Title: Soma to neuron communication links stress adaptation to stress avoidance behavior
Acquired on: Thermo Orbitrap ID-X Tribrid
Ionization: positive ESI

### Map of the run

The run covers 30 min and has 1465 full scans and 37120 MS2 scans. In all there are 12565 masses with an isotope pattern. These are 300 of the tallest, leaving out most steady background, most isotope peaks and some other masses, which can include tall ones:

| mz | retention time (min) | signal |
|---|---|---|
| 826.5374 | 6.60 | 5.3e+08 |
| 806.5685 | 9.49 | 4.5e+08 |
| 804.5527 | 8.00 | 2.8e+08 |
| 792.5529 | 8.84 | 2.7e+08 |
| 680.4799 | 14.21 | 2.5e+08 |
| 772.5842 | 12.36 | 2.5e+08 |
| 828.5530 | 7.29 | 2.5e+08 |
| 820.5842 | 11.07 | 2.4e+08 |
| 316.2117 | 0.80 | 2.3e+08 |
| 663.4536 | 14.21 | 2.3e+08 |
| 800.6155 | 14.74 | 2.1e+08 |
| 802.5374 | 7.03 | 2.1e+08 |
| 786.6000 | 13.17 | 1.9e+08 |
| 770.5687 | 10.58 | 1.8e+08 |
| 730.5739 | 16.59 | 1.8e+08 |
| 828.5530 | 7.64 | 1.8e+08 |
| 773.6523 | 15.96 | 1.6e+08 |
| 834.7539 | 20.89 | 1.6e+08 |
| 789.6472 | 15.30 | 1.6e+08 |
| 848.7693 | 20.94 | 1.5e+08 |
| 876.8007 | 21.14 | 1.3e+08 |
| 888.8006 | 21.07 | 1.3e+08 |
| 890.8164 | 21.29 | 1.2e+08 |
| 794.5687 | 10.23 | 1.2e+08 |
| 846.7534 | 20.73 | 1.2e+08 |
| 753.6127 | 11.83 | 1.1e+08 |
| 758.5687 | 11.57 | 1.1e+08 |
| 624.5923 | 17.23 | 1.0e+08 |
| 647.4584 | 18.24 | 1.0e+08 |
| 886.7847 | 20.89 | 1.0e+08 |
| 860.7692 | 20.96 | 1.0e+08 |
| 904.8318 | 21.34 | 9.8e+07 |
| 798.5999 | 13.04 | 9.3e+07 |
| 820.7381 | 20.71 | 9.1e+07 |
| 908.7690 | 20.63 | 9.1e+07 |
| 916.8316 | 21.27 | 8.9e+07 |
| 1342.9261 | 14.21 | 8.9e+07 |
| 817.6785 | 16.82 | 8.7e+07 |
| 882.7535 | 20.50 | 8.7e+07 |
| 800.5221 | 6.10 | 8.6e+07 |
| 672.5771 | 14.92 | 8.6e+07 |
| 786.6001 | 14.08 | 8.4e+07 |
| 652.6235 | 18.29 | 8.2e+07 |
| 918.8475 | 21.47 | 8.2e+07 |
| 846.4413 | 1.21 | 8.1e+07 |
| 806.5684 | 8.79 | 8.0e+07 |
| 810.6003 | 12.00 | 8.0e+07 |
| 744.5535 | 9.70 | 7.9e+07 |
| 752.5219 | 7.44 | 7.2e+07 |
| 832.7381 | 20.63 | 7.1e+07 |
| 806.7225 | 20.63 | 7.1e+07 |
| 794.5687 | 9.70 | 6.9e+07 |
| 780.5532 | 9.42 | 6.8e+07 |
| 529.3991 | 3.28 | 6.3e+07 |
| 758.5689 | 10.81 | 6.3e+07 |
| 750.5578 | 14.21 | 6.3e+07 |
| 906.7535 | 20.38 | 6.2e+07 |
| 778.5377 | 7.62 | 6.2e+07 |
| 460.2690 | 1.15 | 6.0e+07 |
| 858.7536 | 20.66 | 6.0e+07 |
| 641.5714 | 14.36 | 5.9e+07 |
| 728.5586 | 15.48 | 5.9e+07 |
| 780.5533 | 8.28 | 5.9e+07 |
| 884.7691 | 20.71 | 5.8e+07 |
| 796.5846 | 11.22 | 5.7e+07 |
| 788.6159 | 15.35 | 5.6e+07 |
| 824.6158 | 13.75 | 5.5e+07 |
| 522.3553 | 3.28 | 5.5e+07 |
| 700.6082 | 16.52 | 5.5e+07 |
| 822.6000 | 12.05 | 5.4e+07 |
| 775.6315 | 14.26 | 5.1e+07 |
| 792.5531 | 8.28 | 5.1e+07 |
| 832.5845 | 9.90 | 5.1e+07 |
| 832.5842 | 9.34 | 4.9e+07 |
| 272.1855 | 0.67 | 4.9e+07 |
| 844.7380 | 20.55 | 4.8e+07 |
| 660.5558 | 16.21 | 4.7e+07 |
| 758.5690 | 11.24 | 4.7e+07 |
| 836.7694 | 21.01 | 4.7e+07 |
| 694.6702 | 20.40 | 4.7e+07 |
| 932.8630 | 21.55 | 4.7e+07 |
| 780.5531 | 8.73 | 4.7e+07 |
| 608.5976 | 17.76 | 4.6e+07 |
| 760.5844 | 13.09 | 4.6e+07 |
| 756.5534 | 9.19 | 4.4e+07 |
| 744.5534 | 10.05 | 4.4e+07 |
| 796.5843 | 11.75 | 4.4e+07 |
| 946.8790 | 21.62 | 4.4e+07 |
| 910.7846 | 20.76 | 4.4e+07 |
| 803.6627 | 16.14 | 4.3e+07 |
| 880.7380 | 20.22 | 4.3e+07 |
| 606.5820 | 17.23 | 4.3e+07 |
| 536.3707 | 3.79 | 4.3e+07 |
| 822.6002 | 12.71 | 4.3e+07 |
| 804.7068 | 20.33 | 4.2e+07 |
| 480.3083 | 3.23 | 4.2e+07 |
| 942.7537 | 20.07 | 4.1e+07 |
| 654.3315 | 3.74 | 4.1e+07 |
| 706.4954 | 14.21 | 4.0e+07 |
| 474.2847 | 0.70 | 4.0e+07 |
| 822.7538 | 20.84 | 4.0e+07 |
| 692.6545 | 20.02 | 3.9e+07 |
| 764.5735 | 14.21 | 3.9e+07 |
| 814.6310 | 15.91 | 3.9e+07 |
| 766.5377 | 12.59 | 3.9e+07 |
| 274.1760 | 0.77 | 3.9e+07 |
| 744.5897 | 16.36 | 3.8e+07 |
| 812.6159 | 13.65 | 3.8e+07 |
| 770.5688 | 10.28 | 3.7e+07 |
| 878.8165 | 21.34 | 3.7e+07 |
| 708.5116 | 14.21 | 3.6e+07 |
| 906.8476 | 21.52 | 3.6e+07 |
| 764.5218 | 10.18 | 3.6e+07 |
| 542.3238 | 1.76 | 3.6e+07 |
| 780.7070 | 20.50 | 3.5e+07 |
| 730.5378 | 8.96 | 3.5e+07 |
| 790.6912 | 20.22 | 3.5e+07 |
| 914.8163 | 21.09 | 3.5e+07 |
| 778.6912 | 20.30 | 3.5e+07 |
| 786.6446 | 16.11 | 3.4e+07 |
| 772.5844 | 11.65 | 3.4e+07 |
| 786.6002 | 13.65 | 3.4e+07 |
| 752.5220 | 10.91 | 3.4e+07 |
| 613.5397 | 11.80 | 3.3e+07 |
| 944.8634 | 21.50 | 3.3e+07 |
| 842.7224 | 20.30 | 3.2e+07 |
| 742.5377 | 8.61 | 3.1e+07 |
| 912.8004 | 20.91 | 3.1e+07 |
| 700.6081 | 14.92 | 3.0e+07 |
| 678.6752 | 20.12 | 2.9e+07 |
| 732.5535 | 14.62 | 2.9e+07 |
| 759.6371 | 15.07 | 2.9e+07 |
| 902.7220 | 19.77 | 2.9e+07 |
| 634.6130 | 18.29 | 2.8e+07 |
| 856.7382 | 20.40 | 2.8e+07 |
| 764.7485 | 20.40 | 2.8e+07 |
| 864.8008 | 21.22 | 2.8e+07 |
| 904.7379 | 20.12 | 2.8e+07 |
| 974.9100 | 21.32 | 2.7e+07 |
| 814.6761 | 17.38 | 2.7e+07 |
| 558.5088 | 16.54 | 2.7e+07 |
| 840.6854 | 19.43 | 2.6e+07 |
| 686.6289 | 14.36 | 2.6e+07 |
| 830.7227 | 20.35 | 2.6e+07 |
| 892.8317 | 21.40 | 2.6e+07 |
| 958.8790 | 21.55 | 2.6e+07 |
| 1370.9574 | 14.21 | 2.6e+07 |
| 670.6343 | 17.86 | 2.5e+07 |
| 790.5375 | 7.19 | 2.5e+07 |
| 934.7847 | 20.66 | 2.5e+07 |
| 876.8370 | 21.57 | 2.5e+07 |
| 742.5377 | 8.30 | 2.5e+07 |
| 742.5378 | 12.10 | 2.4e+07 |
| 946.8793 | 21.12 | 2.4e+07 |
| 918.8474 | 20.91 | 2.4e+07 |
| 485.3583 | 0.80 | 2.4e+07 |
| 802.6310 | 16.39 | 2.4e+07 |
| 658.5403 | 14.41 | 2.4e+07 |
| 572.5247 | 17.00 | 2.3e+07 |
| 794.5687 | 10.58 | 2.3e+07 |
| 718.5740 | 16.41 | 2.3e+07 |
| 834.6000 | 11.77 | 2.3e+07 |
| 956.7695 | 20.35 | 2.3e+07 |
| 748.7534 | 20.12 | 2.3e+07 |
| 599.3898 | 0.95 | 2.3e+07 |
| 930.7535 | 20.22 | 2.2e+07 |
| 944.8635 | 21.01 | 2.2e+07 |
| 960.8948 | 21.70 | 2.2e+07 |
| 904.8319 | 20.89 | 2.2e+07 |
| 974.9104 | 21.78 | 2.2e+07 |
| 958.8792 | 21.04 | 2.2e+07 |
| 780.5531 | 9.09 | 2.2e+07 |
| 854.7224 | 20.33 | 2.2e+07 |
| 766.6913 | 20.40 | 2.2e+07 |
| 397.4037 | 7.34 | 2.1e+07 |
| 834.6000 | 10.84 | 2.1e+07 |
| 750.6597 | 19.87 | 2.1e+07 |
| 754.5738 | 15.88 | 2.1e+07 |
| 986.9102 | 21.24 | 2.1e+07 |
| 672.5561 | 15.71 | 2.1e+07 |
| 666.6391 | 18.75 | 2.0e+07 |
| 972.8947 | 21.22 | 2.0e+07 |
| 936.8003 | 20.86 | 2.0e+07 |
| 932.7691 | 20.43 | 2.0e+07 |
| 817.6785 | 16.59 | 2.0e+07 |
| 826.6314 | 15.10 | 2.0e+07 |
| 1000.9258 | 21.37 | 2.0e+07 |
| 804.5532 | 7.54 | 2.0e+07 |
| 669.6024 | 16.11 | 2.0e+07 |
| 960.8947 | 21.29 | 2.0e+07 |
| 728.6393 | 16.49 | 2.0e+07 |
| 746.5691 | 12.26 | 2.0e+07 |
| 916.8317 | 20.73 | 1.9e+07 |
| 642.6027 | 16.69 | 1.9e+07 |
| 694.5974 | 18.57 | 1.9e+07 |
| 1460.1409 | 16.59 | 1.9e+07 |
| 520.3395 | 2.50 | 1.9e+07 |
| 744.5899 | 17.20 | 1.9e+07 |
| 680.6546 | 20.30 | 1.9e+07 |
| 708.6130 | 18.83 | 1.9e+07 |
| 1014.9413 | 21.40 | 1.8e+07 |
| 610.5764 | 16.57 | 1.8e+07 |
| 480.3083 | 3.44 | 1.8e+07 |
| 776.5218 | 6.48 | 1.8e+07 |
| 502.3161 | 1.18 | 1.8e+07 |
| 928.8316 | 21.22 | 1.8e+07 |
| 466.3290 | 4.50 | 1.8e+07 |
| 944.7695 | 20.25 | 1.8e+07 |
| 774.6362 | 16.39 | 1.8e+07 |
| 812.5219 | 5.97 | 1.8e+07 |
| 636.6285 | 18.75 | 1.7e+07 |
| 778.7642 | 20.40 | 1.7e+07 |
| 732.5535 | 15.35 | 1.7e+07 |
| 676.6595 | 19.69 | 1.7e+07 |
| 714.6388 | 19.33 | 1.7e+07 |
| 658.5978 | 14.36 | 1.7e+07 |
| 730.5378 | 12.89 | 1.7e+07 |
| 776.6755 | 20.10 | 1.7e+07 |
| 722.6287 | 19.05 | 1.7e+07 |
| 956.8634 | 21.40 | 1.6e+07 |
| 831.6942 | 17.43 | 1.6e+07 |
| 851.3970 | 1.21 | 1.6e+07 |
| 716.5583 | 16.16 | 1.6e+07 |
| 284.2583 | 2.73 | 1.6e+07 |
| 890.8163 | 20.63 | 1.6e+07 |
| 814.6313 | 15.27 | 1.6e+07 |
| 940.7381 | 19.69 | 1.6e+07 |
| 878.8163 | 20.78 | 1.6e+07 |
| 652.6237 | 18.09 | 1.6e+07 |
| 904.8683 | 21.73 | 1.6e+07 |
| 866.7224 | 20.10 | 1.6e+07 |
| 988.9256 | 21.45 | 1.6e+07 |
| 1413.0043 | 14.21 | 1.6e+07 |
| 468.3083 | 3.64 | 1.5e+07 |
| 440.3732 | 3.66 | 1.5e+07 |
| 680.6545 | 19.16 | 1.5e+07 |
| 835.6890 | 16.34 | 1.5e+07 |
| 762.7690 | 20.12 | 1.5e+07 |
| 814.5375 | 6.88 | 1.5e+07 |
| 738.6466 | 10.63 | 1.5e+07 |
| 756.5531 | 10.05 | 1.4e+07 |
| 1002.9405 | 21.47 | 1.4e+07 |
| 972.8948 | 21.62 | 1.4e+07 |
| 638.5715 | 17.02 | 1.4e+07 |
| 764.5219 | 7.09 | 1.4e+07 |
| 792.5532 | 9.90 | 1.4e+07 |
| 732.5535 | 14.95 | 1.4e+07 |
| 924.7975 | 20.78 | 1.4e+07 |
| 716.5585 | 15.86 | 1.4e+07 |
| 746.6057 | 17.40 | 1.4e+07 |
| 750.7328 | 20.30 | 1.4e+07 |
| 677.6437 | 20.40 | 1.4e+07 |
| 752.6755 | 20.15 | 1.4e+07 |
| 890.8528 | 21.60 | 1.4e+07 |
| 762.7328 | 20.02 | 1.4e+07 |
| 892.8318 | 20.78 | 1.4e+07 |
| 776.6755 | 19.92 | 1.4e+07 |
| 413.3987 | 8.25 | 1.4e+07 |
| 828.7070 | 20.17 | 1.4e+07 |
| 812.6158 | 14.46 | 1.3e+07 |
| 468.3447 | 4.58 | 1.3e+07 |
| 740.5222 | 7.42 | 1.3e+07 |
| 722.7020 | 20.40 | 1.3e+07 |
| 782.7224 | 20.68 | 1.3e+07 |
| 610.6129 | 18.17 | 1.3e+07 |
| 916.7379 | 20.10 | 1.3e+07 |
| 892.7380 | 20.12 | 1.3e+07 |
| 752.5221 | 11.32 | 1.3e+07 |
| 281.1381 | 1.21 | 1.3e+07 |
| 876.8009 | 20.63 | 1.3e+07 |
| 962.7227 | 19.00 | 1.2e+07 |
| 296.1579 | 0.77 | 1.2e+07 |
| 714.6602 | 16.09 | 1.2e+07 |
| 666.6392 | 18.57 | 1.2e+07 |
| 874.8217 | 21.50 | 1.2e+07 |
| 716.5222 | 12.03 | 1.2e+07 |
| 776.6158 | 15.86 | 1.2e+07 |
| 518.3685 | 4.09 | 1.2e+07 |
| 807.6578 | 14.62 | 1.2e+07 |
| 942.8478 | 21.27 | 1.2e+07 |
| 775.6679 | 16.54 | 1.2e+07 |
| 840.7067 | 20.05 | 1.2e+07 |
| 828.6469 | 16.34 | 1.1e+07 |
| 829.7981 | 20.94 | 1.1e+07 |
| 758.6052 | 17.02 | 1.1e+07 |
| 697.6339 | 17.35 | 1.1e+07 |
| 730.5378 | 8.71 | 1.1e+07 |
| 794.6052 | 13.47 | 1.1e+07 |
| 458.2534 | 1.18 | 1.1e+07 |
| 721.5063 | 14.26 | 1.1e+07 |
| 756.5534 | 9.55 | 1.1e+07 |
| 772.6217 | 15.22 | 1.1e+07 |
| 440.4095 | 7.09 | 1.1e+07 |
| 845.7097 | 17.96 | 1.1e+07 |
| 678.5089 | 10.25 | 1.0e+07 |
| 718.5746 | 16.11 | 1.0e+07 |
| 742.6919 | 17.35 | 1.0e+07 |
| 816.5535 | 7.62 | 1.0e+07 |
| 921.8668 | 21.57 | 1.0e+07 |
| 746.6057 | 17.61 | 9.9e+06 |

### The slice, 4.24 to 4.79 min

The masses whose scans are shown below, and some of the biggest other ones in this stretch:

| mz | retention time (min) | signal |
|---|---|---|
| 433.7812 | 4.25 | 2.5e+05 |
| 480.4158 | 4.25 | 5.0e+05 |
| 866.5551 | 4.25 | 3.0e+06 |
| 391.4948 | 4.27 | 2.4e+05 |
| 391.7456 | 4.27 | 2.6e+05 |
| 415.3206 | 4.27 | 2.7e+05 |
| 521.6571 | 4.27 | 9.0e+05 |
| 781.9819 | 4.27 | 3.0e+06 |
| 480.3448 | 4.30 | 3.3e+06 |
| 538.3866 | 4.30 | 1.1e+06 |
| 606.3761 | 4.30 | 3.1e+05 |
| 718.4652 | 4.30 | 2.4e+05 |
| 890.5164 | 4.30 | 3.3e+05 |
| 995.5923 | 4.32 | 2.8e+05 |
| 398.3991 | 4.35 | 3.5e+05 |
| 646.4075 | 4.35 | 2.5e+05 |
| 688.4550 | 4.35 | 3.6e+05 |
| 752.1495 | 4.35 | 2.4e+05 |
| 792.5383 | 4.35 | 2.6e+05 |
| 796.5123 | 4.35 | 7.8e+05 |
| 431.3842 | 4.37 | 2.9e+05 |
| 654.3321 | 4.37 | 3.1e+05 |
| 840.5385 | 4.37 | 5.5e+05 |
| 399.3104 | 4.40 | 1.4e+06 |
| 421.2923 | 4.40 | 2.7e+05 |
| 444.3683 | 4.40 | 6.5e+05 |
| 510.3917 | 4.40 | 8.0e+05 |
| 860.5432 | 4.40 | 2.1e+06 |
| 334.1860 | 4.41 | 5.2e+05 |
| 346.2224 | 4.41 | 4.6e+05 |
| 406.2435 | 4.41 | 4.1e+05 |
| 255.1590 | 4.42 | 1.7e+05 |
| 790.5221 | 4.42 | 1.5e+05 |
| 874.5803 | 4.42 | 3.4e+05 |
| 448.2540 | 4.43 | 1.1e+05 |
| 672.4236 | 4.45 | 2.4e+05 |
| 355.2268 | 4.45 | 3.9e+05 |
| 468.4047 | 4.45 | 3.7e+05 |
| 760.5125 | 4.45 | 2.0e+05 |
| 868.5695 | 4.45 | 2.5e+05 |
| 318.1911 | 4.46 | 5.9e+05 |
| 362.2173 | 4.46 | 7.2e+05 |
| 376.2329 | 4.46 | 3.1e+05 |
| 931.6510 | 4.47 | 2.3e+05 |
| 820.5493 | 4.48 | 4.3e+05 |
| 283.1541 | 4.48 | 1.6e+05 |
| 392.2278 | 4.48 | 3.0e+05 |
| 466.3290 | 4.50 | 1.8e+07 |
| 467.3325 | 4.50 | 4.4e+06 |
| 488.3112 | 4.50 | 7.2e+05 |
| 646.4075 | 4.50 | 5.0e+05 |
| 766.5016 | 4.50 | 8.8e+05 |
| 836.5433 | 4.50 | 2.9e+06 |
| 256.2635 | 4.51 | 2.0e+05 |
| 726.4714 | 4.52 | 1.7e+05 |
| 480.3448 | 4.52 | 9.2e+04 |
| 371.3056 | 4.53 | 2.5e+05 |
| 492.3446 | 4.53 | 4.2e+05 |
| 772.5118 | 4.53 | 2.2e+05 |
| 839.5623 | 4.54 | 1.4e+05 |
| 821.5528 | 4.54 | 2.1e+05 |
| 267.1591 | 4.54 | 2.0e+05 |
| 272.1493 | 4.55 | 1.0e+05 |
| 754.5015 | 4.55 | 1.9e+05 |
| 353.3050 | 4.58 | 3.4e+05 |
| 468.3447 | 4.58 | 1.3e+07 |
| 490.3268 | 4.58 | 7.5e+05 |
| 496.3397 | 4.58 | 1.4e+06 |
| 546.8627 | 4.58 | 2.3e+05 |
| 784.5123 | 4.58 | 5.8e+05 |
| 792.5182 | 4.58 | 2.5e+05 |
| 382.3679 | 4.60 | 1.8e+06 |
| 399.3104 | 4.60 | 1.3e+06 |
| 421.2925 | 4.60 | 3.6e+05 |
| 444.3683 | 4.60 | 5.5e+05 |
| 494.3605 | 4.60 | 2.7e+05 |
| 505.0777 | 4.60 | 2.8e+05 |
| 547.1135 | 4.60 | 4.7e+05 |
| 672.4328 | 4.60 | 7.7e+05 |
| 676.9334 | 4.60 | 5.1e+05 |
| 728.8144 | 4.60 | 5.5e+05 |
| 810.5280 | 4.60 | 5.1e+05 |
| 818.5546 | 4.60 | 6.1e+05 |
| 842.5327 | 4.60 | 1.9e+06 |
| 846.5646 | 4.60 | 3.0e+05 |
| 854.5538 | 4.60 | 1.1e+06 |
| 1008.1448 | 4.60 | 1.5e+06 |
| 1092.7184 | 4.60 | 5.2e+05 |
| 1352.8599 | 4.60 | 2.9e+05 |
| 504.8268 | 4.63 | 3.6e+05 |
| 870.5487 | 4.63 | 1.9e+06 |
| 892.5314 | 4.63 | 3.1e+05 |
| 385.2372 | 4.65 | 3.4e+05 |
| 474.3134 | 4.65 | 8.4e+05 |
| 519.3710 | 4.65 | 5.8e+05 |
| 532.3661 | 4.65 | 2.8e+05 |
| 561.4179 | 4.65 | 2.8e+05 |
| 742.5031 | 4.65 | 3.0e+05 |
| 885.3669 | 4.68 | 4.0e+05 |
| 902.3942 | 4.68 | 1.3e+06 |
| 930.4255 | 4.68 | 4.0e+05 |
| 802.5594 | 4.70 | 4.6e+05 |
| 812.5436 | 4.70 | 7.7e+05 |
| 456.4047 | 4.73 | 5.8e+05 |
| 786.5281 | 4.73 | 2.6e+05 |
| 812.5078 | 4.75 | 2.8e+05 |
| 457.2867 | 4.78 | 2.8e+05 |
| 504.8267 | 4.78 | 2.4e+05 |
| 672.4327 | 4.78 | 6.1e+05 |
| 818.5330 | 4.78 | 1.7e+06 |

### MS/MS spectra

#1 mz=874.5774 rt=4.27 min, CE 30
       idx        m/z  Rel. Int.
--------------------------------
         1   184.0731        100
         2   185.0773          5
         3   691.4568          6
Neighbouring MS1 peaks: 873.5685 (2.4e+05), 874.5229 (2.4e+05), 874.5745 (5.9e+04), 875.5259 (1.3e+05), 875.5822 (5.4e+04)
[M+H]+ of C46H84NO12P; a weak lead is CCCCCCCCC=CCCCCCCCC(=O)OCC(COP(=O)([O-])OCC[N+](C)(C)C)OC(=O)CCCCC(=O)CC1C(O)CC(O)C1C=CC(O)CCCCC or something close to it. The spectrum may be mixed.

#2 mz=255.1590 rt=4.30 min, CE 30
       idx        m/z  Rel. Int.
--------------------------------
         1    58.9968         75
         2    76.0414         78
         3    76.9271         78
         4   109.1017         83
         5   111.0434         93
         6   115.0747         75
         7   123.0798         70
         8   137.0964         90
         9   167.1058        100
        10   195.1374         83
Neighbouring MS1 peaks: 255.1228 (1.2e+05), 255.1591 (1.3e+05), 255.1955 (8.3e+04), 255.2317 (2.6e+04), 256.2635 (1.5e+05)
Precursor loses C2H4O2 to 195.1374, C6H10O4 to 109.1017. Peaks explained: 167.1058 C10H15O2+, 137.0964 C9H13O+, 111.0434 C6H7O2+. Tentative composition C14H23O4+. The spectrum may be mixed.

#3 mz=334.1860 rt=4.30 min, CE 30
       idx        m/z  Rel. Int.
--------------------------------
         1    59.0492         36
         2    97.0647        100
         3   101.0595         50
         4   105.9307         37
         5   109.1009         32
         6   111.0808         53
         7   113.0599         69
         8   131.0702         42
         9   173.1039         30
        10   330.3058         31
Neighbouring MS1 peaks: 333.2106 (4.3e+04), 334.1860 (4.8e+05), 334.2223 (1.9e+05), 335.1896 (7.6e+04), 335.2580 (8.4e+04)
Composition C15H28NO7+; not identified further. This scan alone may not settle the call.

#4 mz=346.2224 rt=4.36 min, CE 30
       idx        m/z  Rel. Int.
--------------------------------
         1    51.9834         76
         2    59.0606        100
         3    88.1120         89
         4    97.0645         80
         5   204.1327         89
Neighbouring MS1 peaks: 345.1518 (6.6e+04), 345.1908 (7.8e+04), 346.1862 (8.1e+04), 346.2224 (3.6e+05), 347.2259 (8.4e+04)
Composition C17H32NO6+; not identified further. This scan alone may not settle the call. Much of the strong signal is not assigned to this ion.

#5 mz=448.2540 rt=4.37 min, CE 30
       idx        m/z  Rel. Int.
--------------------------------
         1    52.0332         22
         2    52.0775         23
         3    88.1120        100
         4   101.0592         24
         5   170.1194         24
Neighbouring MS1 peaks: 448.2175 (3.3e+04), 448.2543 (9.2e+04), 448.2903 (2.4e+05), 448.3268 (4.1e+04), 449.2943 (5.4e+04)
By mass alone: 101.0592 C5H9O2+, 88.1120 C5H14N+. No formula scored well. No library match. The spectrum may be mixed.

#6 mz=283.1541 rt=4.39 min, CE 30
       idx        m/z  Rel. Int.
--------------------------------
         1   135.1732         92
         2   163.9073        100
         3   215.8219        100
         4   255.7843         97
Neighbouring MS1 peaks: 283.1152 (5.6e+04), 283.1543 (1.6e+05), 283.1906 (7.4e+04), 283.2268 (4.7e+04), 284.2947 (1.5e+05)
Tentative composition C15H23O5+. Another ion of the same compound would help confirm this. Much of the strong signal is not assigned to this ion. The spectrum may be mixed.

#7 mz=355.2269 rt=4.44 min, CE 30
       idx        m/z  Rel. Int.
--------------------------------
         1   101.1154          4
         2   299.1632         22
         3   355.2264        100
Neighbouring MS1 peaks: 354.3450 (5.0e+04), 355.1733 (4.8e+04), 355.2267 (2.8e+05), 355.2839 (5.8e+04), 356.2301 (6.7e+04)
Precursor loses C4H8 to 299.1632. Tentative composition C23H31O3+. This scan alone may not settle the call.

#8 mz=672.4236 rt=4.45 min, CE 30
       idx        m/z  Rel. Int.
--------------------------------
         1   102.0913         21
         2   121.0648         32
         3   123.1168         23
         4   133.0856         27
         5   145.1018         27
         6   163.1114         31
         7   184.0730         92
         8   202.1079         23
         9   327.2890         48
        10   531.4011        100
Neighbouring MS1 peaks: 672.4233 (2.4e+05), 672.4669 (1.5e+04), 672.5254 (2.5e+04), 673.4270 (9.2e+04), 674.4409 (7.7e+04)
By mass alone: 163.1114 C11H15O+, 133.0856 C6H13O3+, 123.1168 C9H15+, 121.0648 C8H9O+, 102.0913 C5H12NO+. Commonly read as 133.0856 (polyethylene glycol unit), though other structures fit. No formula scored well. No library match.

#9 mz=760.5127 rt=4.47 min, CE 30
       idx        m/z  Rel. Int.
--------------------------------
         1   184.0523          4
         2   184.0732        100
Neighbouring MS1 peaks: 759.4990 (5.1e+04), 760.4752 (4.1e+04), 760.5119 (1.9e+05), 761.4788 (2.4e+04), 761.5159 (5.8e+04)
Tentatively the lipid PS 34:2 (C40H74NO10P, [M+H]+).

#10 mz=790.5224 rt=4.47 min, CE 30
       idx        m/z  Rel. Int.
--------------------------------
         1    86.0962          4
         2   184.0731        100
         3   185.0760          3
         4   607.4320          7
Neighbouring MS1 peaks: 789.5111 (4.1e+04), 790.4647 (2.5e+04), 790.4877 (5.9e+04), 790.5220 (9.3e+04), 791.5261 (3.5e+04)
Assigned product ions: 607.4320 C32H64O8P+, 184.0731 C5H15NO4P+. Tentative composition C41H77NO11P+.

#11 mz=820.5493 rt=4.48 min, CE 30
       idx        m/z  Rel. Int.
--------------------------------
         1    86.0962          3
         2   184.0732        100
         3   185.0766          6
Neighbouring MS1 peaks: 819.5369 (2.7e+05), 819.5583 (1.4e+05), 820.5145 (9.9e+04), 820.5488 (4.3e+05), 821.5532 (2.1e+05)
Likely the lipid PC 38:7;O (C46H78NO9P, [M+H]+).

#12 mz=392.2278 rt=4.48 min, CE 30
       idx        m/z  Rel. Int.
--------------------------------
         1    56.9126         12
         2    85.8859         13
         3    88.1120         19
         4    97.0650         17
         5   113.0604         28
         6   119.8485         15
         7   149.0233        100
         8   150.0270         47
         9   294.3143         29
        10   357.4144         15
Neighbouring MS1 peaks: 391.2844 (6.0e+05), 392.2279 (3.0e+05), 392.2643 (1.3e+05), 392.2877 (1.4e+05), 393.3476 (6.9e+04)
Tentative composition C18H34NO8+. Another ion of the same compound would help confirm this. The spectrum may be mixed.

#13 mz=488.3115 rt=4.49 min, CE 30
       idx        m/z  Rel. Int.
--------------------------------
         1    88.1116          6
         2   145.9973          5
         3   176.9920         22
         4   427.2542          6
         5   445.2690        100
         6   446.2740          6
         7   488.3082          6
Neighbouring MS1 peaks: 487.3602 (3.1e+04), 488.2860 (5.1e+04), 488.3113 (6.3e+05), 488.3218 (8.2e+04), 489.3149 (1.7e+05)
Fragments: 445.2690 C21H43NaO6P+, 176.9920 C3H7NaO5P+. Likely the lipid LPE O-18:1 (C23H48NO6P, [M+Na]+).

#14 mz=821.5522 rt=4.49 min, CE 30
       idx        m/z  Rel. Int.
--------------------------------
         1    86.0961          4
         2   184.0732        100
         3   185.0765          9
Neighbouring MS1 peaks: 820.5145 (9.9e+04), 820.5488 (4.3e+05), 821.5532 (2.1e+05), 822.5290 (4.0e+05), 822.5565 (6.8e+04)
Likely the lipid PC 38:7;O (C46H78NO9P, [M+H]+). The selected precursor is its M+1 isotope peak.

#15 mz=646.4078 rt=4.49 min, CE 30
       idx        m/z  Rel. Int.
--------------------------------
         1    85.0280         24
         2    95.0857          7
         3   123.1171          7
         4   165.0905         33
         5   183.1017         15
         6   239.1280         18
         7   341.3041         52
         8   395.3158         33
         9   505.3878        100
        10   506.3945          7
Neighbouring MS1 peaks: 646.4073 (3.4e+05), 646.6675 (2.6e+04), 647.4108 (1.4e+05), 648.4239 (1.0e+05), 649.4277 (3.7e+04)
Precursor loses C2H8NO4P to 505.3878. Fragments: 505.3878 C31H53O5+, 341.3041 C21H41O3+, 165.0905 C10H13O2+. Tentative composition C33H61NO9P+.

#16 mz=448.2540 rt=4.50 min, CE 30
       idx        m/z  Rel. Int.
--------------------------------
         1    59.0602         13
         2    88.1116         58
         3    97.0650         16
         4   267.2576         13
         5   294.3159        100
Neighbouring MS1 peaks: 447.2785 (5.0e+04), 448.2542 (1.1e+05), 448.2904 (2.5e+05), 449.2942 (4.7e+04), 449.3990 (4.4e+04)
By mass alone: 97.0650 C6H9O+, 88.1116 C5H14N+, 59.0602 C2H7N2+. No formula scored well. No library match. The spectrum may be mixed.

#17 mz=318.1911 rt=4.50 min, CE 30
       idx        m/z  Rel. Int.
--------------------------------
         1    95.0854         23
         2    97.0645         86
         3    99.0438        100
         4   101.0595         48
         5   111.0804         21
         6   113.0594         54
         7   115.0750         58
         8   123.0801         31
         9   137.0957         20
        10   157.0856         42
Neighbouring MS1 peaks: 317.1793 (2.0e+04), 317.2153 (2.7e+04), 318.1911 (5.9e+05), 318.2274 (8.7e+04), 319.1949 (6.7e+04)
Fragment formulas: 99.0438 C5H7O2+, 97.0645 C6H9O+. Composition C15H28NO6+; not identified further.

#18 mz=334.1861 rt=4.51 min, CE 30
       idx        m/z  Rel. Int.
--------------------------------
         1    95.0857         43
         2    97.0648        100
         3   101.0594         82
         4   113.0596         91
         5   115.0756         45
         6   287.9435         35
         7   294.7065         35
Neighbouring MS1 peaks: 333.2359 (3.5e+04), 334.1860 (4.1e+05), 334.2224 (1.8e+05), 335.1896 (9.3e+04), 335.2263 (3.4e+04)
Tentative composition C15H28NO7+.

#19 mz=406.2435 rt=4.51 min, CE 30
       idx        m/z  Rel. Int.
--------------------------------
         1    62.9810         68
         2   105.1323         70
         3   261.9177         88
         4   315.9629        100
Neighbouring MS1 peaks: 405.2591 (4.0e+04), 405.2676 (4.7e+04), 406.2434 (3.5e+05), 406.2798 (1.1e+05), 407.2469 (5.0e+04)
Tentative composition C19H36NO8+. This scan alone may not settle the call. Much of the strong signal is not assigned to this ion.

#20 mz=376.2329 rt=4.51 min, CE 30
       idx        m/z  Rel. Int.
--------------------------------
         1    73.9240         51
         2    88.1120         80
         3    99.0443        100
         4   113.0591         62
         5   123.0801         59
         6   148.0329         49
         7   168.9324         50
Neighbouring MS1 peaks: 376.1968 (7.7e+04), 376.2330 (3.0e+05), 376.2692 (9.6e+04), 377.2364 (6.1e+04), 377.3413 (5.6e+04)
Tentative composition C18H34NO7+. This scan alone may not settle the call.

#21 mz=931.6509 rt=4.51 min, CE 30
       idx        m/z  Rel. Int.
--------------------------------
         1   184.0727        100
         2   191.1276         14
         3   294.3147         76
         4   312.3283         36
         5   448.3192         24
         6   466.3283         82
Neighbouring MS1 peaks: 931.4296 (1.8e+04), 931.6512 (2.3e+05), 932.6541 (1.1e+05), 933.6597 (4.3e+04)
Elutes with scan 13, and together they fit one molecule, C23H48NO6P, as [M+Na]+ there and [2M+H]+ here. Tentatively the lipid LPE O-18:1 (C23H48NO6P, [2M+H]+). Another ion of the same compound would help confirm this.

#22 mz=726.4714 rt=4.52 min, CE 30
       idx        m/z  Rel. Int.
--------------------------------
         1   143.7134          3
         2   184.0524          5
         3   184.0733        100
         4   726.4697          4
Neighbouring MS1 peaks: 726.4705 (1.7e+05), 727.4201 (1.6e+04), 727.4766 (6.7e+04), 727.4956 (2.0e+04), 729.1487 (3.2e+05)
Tentatively the lipid PS O-33:5 (C39H68NO9P, [M+H]+).

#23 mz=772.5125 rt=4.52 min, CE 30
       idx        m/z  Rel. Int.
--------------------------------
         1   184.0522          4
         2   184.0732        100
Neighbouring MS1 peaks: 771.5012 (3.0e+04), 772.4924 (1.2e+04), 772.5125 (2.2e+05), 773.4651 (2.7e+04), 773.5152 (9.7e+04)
Lipid PS 35:3 (C41H74NO10P, [M+H]+); chains and positions are not fixed.

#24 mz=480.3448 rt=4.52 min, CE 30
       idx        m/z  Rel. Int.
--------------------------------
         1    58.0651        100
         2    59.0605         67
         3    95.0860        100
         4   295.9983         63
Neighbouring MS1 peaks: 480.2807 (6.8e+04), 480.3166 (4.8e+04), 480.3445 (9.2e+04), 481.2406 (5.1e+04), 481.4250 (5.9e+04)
Tentative composition C24H51NO6P+. This scan alone may not settle the call. The spectrum may be mixed.

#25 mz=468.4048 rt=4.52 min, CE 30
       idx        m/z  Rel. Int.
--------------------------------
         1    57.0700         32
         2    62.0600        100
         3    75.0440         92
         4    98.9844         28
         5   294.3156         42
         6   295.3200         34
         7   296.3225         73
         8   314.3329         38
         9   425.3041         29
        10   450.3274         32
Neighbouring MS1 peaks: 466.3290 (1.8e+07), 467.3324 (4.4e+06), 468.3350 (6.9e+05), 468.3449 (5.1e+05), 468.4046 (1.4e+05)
Tentative composition C28H54NO4+. The call may need more than this one scan. The spectrum may be mixed.

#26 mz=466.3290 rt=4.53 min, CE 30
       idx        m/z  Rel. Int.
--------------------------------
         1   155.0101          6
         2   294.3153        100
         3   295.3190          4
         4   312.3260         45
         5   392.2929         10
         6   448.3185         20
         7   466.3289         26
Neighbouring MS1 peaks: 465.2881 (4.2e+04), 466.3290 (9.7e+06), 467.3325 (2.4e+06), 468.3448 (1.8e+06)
Elutes with scan 13, and the two masses fit one molecule, C23H48NO6P, as [M+Na]+ there and [M+H]+ here. The ion is then C23H49NO6P+.

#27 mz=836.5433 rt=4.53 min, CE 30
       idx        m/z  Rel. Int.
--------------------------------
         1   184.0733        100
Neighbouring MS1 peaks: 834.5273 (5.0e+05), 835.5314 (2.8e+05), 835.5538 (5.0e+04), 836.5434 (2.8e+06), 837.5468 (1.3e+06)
[M+H]+ of C46H78NO10P; a weak lead is CCCc1oc(CCCCCCCCC(=O)OCC(COP(=O)([O-])OCC[N+](C)(C)C)OC(=O)CCCC=CCC=CCC=CCC=CCCCCCO)c(C)c1C or something close to it.

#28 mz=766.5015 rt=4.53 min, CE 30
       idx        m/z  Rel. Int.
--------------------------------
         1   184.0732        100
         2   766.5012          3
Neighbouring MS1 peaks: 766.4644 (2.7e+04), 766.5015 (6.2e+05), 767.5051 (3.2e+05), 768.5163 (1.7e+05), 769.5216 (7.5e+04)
Tentatively the lipid PC 34:6;O (C42H72NO9P, [M+H]+).

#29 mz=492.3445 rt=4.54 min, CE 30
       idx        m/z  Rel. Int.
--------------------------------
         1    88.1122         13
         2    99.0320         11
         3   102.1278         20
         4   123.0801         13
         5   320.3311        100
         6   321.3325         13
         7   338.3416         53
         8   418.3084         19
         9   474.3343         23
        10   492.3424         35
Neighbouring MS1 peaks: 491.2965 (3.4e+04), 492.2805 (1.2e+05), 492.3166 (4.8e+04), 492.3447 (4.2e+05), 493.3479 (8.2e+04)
Fragment formulas: 474.3343 C25H49NO5P+, 338.3416 C22H44NO+, 320.3311 C22H42N+, 102.1278 C6H16N+. Composition C25H51NO6P+; not identified further. Class: Glycerophospholipids.

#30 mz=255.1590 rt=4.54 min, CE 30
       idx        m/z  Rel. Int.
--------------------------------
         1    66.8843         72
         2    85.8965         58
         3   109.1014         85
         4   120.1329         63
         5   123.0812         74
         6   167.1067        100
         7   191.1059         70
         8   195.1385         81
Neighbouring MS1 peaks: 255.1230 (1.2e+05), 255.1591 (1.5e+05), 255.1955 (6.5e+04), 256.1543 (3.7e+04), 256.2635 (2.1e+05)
Precursor loses C2H4O2 to 195.1385, C6H10O4 to 109.1014. Assigned product ions: 167.1067 C10H15O2+, 109.1014 C8H13+. Tentative composition C14H23O4+. The spectrum may be mixed.
Possible structures for C14H22O4 [M+H]+ (probability):
CCOC1CC2C(=O)CC(C)(C)CC12OC(C)=O: 0.14
none of these: 0.86

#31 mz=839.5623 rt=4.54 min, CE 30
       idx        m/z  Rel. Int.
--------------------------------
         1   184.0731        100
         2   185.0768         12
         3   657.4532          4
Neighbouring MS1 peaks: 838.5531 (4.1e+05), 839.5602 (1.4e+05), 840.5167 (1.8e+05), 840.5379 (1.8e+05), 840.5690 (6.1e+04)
[M]+ of C46H81NO10P; a weak lead is PC(MonoMe(11,3)/MonoMe(11,3)), CCCc1cc(C)c(CCCCCCCCCCC(=O)OCC(COP(=O)(O)OCC[N+](C)(C)C)OC(=O)CCCCCCCCCCc2oc(CCC)cc2C)o1 or something close to it. The selected precursor is its M+1 isotope peak.

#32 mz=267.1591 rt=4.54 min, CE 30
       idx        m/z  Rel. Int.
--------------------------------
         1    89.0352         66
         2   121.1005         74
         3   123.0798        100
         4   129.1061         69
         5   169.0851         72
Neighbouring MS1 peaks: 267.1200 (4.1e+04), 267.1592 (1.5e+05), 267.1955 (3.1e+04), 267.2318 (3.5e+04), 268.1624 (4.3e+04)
Precursor loses C6H10O4 to 121.1005. Fragment formulas: 169.0851 C9H13O3+, 123.0798 C8H11O+, 121.1005 C9H13+. Tentative composition C15H23O4+.
Possible structures for C15H22O4 [M+H]+ (probability):
CC(=O)C=CC12OC1(C)C(OC(C)=O)CCC2(C)C: 0.28
none of these: 0.72

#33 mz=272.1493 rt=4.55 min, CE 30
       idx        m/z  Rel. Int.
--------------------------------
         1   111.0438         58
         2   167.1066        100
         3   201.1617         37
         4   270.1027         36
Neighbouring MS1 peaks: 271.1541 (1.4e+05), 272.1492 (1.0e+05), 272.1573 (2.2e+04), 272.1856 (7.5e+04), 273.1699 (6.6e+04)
Fragments: 167.1066 C10H15O2+, 111.0438 C6H7O2+. Tentative composition C13H22NO5+. The spectrum may be mixed.

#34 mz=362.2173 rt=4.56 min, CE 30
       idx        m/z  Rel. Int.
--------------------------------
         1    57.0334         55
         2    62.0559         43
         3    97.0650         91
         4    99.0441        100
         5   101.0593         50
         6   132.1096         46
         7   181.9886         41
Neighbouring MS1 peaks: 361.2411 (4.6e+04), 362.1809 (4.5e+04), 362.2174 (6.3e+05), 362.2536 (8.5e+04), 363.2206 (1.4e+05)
Composition C17H32NO7+; not identified further. This scan alone may not settle the call.

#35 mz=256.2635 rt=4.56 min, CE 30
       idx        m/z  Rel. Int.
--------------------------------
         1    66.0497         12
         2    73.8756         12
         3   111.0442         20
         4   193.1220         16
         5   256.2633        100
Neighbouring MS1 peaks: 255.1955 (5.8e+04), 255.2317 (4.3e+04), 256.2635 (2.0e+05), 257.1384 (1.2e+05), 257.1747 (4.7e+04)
Tentative composition C16H34NO+.

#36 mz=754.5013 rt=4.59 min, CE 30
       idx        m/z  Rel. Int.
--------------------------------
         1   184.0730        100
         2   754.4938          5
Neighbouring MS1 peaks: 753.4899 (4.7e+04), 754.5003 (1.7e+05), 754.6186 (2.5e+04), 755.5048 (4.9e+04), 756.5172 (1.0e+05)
Tentative composition C41H73NO9P+. Another ion of the same compound would help confirm this.

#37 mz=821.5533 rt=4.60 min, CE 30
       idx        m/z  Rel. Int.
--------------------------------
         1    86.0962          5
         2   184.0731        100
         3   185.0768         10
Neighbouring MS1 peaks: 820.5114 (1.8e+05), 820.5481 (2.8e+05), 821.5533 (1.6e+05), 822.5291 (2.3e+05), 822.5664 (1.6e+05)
Likely the lipid PC 38:7;O (C46H78NO9P, [M+H]+). The selected precursor is its M+1 isotope peak.

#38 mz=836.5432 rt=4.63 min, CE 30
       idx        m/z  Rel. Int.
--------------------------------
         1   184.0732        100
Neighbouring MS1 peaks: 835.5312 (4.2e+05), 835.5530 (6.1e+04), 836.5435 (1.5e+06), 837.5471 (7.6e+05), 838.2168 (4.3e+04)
[M+H]+ of C46H78NO10P; a weak lead is CCCc1oc(CCCCCCCCC(=O)OCC(COP(=O)([O-])OCC[N+](C)(C)C)OC(=O)CCCC=CCC=CCC=CCC=CCCCCCO)c(C)c1C or something close to it.

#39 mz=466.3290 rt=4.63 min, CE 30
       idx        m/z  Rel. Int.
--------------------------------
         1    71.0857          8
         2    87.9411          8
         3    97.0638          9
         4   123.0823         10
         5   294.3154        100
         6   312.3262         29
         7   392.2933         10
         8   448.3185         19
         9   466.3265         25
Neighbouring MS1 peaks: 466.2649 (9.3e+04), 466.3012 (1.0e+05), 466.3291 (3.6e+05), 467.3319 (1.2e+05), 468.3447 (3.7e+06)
Comes out with scan 13, and together they fit one molecule, C23H48NO6P, as [M+Na]+ there and [M+H]+ here. So this ion is probably C23H49NO6P+.

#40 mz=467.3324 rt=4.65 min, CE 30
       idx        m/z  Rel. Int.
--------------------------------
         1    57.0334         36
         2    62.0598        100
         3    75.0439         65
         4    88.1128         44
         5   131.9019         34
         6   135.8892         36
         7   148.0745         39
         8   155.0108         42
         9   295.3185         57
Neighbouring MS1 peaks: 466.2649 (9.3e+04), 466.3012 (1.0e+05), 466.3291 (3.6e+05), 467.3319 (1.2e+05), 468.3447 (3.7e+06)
Tentatively the lipid LPE O-18:1 (C23H48NO6P, [M+H]+). The selected precursor is its M+1 isotope peak.

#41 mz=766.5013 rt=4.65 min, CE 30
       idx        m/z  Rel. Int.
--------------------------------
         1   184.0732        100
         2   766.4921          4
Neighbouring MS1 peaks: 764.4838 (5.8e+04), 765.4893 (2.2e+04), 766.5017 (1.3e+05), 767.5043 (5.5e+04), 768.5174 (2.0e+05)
Likely the lipid PC 34:6;O (C42H72NO9P, [M+H]+).

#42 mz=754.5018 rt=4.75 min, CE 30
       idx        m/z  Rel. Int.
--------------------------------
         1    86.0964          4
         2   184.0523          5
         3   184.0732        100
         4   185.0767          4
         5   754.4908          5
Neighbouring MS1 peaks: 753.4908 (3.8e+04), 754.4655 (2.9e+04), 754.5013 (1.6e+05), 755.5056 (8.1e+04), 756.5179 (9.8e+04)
Tentative composition C41H73NO9P+. Another ion of the same compound would help confirm this.

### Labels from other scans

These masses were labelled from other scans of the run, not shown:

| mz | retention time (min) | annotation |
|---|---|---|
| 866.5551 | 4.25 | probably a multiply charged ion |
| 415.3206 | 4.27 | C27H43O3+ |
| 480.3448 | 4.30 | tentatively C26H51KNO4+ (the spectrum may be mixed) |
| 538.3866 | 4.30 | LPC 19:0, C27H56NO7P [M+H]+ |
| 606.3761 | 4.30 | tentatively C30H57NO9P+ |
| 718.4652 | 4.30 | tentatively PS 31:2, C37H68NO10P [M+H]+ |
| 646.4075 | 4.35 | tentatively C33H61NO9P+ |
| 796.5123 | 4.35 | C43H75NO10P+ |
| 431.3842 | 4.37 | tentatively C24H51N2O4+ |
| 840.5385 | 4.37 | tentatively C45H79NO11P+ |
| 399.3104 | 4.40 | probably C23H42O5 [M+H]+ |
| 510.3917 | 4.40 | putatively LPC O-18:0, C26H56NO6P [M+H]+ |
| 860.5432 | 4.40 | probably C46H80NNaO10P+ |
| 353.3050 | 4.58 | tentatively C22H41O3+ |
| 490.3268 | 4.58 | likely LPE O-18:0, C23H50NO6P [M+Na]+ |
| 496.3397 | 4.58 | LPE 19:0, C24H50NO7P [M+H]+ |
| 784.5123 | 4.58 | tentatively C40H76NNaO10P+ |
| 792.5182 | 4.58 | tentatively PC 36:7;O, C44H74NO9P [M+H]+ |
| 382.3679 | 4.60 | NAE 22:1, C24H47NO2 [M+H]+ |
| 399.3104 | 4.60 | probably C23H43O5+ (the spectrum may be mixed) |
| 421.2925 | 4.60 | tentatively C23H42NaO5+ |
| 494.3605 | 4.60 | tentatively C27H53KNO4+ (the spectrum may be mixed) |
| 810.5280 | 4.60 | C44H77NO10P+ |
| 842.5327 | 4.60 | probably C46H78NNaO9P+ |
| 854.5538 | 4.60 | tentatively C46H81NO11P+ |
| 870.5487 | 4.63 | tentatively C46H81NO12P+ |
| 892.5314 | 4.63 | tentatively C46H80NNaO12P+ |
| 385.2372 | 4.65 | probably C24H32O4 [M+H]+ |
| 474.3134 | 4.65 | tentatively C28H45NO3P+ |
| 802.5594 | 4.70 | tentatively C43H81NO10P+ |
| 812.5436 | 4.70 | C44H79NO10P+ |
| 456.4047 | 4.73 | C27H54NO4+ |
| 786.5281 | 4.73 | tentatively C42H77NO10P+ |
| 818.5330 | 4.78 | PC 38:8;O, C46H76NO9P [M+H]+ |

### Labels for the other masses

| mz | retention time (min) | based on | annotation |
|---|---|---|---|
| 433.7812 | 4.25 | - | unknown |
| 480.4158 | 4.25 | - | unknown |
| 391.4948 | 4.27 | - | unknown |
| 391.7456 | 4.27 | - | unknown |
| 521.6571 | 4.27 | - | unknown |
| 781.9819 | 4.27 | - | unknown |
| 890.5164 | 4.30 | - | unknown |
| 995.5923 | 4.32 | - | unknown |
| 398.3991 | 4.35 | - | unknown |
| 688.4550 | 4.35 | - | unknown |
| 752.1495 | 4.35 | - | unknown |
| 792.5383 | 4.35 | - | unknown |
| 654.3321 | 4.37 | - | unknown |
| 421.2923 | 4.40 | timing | probably [M+Na]+ of the molecule that gives 399.3104 (C23H42O5) |
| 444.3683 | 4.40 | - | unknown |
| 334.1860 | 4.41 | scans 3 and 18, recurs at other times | probably C15H28NO7+ (perhaps background, or a peak's tail) |
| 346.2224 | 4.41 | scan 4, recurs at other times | probably C17H32NO6+ (the spectrum may be mixed) (perhaps background, or a peak's tail) |
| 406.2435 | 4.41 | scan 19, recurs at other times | tentatively C19H36NO8+ (the spectrum may be mixed) (perhaps background, or a peak's tail) |
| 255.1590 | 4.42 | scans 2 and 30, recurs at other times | tentatively C14H23O4+ (the spectrum may be mixed) (perhaps background, or a peak's tail) |
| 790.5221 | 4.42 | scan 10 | tentatively C41H77NO11P+ |
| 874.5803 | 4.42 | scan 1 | tentatively CCCCCCCCC=CCCCCCCCC(=O)OCC(COP(=O)([O-])OCC[N+](C)(C)C)OC(=O)CCCCC(=O)CC1C(O)CC(O)C1C=CC(O)CCCCC or an isomer, C46H84NO12P [M+H]+ (the spectrum may be mixed) |
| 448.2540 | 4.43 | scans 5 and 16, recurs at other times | unknown (perhaps background, or a peak's tail) |
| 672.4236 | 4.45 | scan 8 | unknown |
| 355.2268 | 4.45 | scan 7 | tentatively C23H31O3+ |
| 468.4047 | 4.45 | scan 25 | tentatively C28H54NO4+ (the spectrum may be mixed) |
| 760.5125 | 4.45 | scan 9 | tentatively PS 34:2, C40H74NO10P [M+H]+ |
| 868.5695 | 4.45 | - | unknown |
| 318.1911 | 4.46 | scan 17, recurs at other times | C15H28NO6+ (perhaps background, or a peak's tail) |
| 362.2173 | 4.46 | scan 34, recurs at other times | probably C17H32NO7+ (perhaps background, or a peak's tail) |
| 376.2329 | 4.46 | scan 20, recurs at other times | tentatively C18H34NO7+ (perhaps background, or a peak's tail) |
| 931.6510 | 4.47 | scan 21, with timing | probably [2M+H]+ of the molecule that gives 488.3112 (likely LPE O-18:1) |
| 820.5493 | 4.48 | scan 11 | likely PC 38:7;O, C46H78NO9P [M+H]+ |
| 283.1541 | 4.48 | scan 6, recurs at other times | tentatively C15H23O5+ (the spectrum may be mixed) (perhaps background, or a peak's tail) |
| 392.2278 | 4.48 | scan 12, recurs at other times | tentatively C18H34NO8+ (the spectrum may be mixed) (perhaps background, or a peak's tail) |
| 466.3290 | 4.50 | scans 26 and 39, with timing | probably [M+H]+ of the molecule that gives 488.3112 (likely LPE O-18:1) |
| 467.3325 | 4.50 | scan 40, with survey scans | probably an isotope peak of 466.3290 |
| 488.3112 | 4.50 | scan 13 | likely LPE O-18:1, C23H48NO6P [M+Na]+ |
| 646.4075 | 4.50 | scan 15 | tentatively C33H61NO9P+ |
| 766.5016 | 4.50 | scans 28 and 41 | likely PC 34:6;O, C42H72NO9P [M+H]+ |
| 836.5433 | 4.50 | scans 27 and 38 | tentatively CCCc1oc(CCCCCCCCC(=O)OCC(COP(=O)([O-])OCC[N+](C)(C)C)OC(=O)CCCC=CCC=CCC=CCC=CCCCCCO)c(C)c1C or an isomer, C46H78NO10P [M+H]+ |
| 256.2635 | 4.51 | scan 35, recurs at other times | tentatively C16H34NO+ (perhaps background, or a peak's tail) |
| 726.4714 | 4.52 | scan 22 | tentatively PS O-33:5, C39H68NO9P [M+H]+ |
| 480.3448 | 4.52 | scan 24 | tentatively C24H51NO6P+ (the spectrum may be mixed) |
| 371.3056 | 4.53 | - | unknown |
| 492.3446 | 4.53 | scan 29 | C25H51NO6P+ |
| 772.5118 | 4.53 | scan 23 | PS 35:3, C41H74NO10P [M+H]+ |
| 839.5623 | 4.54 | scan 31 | perhaps an isotope peak of C46H81NO10P+ |
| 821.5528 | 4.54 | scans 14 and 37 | perhaps an isotope peak of C46H79NO9P+ |
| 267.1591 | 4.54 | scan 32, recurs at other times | tentatively C15H23O4+ (perhaps background, or a peak's tail) |
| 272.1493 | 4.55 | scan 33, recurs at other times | tentatively C13H22NO5+ (the spectrum may be mixed) (perhaps background, or a peak's tail) |
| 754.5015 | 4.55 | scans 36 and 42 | tentatively C41H73NO9P+ |
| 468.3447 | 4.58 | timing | probably [M+H]+ of the molecule that gives 490.3268 (likely LPE O-18:0) |
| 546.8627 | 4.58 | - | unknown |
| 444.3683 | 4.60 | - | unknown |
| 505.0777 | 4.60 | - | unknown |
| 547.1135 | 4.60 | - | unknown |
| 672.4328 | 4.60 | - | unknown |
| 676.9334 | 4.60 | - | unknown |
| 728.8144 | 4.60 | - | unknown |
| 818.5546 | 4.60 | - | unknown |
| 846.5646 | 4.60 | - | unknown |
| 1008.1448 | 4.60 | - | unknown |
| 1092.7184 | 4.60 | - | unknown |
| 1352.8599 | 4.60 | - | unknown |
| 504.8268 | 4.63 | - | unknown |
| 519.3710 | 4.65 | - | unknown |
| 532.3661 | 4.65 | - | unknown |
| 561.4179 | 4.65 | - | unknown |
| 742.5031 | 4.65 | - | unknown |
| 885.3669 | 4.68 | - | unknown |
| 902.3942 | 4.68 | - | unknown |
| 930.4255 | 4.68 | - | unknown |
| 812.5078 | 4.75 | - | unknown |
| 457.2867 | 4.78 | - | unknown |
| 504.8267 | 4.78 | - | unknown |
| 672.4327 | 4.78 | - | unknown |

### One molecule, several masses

- At 4.40 min, 2 masses probably come from one molecule, C23H42O5: 399.3104 [M+H]+ and 421.2923 [M+Na]+.
- At 4.50 min, 3 masses probably come from one molecule, likely LPE O-18:1 (C23H48NO6P): 488.3112 [M+Na]+, 466.3290 [M+H]+ and 931.6510 [2M+H]+.
- At 4.58 min, 2 masses probably come from one molecule, likely LPE O-18:0 (C23H50NO6P): 490.3268 [M+Na]+ and 468.3447 [M+H]+.